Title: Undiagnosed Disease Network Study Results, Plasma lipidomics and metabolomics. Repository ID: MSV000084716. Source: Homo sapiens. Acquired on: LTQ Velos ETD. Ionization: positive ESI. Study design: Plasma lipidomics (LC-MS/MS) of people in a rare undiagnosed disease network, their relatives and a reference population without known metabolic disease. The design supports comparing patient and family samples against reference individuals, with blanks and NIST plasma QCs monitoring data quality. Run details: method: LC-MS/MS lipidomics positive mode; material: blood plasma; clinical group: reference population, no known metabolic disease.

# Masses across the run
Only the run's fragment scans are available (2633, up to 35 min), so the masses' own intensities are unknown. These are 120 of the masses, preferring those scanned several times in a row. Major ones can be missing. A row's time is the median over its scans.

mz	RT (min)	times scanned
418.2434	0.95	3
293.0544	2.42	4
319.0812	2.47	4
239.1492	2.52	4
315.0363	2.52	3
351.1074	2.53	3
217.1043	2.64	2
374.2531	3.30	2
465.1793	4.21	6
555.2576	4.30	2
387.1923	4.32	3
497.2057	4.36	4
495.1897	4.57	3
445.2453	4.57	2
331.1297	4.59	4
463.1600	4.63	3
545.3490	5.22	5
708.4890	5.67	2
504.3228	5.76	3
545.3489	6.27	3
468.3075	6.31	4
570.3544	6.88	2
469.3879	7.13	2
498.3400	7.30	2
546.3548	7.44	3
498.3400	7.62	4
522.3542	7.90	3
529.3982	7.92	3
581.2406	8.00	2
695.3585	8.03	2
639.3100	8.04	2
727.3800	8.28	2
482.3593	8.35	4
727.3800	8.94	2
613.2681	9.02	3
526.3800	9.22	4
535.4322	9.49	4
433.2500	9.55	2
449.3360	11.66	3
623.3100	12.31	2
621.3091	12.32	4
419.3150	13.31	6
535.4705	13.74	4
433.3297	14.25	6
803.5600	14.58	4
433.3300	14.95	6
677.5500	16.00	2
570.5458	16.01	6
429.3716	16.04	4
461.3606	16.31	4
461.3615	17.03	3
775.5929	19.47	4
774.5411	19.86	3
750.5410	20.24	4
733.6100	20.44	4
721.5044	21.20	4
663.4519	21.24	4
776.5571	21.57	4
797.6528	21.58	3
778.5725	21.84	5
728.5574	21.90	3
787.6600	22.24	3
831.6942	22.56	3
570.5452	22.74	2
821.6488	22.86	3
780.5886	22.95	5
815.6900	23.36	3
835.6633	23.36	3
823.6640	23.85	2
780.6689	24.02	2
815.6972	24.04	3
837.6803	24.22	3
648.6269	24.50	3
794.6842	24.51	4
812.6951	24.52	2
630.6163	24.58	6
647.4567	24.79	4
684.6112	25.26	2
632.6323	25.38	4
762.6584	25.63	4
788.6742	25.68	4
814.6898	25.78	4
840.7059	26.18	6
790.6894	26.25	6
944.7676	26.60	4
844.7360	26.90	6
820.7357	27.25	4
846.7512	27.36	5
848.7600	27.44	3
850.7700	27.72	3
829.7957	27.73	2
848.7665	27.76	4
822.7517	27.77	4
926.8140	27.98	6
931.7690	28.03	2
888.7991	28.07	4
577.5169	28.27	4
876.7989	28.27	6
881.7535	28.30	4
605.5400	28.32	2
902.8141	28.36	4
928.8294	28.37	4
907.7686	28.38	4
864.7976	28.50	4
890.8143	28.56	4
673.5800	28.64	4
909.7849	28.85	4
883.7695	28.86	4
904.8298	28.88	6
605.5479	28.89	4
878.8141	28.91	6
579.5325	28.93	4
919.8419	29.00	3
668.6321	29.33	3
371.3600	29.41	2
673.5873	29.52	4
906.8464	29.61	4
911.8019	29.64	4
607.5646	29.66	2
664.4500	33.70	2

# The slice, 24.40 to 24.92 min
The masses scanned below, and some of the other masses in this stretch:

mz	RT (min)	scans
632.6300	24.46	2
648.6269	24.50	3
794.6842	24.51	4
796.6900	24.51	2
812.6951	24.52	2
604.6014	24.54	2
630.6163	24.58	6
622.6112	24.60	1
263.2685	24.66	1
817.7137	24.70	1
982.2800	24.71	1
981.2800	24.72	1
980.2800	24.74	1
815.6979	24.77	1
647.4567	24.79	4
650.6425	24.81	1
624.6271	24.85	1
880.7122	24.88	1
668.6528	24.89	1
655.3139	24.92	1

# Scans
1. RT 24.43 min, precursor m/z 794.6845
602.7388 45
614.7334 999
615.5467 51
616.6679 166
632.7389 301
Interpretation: Composition C48H92NO7+; not identified further. A better scan would help confirm this. Much of the strong signal is not assigned to this ion.

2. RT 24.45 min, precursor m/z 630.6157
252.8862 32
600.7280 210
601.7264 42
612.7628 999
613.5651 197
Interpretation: Tentative composition C42H80NO2+. A better scan would help confirm this. Much of the strong signal is not assigned to this ion.

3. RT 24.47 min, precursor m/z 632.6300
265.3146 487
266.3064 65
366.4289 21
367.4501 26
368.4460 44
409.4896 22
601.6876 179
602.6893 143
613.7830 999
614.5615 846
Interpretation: Composition C42H82NO2+; not identified further. A better scan would help confirm this. Much of the strong signal is not assigned to this ion.

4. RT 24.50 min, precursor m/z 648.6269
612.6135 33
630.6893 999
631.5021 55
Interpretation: Composition C42H82NO3+; not identified further. A better scan would help confirm this. Much of the strong signal is not assigned to this ion.

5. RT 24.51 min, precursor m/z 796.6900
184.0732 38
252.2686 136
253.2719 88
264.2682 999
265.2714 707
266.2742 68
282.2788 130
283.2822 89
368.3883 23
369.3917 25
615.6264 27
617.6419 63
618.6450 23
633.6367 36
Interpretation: Tentatively the lipid HexCer 42:1;O2 (C48H93NO8, [M+H-H2O]+). What was isolated is the M+2 isotope of that ion.

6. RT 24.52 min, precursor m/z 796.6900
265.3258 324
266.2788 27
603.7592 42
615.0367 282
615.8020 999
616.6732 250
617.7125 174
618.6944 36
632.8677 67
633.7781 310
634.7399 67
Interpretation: Tentative composition C48H92NO7+. What was isolated is the M+2 isotope of that ion.

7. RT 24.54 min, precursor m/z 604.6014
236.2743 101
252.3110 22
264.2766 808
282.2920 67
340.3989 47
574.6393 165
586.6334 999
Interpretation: Tentative composition C40H78NO2+. A better scan would help confirm this. Much of the strong signal is not assigned to this ion.

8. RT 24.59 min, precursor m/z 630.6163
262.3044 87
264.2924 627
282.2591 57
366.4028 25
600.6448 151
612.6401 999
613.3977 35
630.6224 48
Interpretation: Tentative composition C42H80NO2+. A better scan would help confirm this. Much of the strong signal is not assigned to this ion.

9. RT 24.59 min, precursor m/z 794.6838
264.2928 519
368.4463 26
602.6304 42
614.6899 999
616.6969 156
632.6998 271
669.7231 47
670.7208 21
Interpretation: Composition C48H92NO7+; not identified further. A better scan would help confirm this.

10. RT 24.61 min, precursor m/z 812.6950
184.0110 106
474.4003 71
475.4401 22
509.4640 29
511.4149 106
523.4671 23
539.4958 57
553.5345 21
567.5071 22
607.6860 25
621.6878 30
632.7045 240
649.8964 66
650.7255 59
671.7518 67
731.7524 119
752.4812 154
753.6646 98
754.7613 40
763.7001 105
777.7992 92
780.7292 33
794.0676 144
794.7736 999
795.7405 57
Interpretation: Tentative composition C48H94NO8+. A better scan would help confirm this. Much of the strong signal is not assigned to this ion.

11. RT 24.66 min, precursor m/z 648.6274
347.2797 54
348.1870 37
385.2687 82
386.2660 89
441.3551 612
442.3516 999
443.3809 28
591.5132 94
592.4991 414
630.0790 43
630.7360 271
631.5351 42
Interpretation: Tentative composition C42H82NO3+.

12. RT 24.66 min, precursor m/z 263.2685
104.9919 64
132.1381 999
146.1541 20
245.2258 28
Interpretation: Tentative composition C14H35N2O2+.
Peak assignments:
132.1381 C7H18NO+

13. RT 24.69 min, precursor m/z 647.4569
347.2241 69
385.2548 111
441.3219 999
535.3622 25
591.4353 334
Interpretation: Composition C42H64O3P+; not identified further. A better scan would help confirm this.

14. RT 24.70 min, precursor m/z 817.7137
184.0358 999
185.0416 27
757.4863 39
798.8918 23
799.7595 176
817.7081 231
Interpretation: C47H98N2O6P+; most likely C47H97N2O6P as [M+H]+. No structure assigned. A better scan would help confirm this.
Peak assignments:
817.7081 C47H98N2O6P+ precursor
184.0358 C4H11NO5P+

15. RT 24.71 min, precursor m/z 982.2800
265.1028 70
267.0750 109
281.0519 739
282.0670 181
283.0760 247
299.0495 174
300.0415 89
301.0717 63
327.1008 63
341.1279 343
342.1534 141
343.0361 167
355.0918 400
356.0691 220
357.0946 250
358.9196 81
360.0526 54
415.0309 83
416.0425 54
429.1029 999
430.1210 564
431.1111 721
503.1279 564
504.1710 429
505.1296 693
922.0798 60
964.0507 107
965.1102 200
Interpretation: Tentative composition C43H52NO25+.
Peak assignments:
505.1296 C34H19NO4+•
504.1710 C21H30NO13+
503.1279 C35H19O4+
431.1111 C25H19O7+
429.1029 C18H21O12+
357.0946 C19H17O7+
342.1534 C16H24NO7+
327.1008 C22H15O3+
283.0760 C20H11O2+
281.0519 C12H11NO7+•

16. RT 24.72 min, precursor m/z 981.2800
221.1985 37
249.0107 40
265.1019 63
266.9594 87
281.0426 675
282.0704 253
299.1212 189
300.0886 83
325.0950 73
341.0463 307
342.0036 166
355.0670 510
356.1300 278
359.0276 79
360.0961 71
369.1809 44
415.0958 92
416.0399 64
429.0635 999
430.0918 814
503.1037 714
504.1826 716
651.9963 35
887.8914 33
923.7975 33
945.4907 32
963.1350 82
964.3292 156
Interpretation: Tentative composition C45H51NNaO22+. What was isolated is the M+1 isotope of that ion.

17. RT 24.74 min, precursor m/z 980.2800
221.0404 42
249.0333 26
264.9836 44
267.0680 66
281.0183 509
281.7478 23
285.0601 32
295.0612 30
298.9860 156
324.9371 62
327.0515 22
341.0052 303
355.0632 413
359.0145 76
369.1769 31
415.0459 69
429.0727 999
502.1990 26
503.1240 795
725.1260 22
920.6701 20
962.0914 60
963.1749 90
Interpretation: C45H51NNaO22+; most likely C45H51NO22 as [M+Na]+. No structure assigned. A better scan would help confirm this.
Peak assignments:
415.0459 C14H16NaO13+
355.0632 C13H16NaO10+
267.0680 C7H16NaO9+

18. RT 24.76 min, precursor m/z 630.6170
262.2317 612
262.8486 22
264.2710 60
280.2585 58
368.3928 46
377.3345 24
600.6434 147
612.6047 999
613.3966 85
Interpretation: Probably Cer 42:2;O2, C42H81NO3, as [M+H-H2O]+. A better scan would help confirm this.
Peak assignments:
612.6047 C42H78NO+ (H2O lost)

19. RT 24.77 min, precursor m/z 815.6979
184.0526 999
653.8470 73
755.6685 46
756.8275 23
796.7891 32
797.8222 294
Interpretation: Probably SM 42:1;O2, C47H95N2O6P, as [M+H]+.
Peak assignments:
755.6685 C46H92O5P+ (CH4N2O lost)

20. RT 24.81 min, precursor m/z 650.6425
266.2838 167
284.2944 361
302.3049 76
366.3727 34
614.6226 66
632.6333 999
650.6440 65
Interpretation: Tentatively the lipid Cer 42:1;O2 (C42H83NO3, [M+H]+).
Peak assignments:
650.6440 C42H84NO3+ precursor
632.6333 C42H82NO2+ (H2O lost)
614.6226 C42H80NO+ (2 H2O lost)
302.3049 C18H40NO2+
284.2944 C18H38NO+
266.2838 C18H36N+

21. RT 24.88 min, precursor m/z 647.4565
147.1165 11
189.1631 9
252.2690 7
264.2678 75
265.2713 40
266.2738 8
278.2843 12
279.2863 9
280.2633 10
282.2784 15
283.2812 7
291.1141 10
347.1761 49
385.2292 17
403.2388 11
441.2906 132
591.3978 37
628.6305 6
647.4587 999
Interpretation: C42H64O3P+; most likely C42H63O3P as [M+H]+. No structure assigned. Likely class: Benzene and substituted derivatives.
Peak assignments:
647.4587 C42H64O3P+ precursor
403.2388 C24H36O3P+
347.1761 C20H28O3P+
291.1141 C16H20O3P+
189.1631 C14H21+
147.1165 C11H15+

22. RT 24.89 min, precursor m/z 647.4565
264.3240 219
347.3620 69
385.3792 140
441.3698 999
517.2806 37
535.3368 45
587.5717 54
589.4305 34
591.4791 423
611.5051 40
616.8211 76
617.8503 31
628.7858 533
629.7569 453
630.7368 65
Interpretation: Tentative composition C42H64O3P+. A better scan would help confirm this.

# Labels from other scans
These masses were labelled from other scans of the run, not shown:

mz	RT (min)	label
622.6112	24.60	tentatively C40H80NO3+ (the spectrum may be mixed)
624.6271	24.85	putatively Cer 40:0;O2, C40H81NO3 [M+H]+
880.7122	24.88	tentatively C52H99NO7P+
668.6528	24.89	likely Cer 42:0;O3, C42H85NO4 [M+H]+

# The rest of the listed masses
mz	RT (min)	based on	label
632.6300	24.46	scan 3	probably C42H82NO2+ (the spectrum may be mixed)
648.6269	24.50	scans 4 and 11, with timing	probably [M+H]+ of the molecule that gives 630.6163 (likely Cer 42:2;O2)
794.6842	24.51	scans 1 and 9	probably C48H92NO7+ (the spectrum may be mixed)
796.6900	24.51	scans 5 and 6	perhaps an isotope peak of C48H92NO7+
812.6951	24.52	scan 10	tentatively C48H94NO8+ (the spectrum may be mixed)
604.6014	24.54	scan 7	tentatively C40H78NO2+ (the spectrum may be mixed)
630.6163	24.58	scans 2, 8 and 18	likely Cer 42:2;O2, C42H81NO3 [M+H-H2O]+
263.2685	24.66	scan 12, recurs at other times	tentatively C14H35N2O2+ (perhaps background, or a peak's tail)
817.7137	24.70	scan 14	probably C47H97N2O6P [M+H]+
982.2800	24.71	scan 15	tentatively C43H52NO25+
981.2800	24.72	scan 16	perhaps an isotope peak of C45H51NNaO22+
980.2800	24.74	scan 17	probably C45H51NO22 [M+Na]+
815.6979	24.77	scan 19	likely SM 42:1;O2, C47H95N2O6P [M+H]+
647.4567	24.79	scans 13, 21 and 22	probably C42H63O3P [M+H]+
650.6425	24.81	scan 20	tentatively Cer 42:1;O2, C42H83NO3 [M+H]+
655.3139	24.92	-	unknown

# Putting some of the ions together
- At 24.58 min, 2 masses probably come from one molecule, likely Cer 42:2;O2 (C42H81NO3): 630.6163 [M+H-H2O]+ and 648.6269 [M+H]+.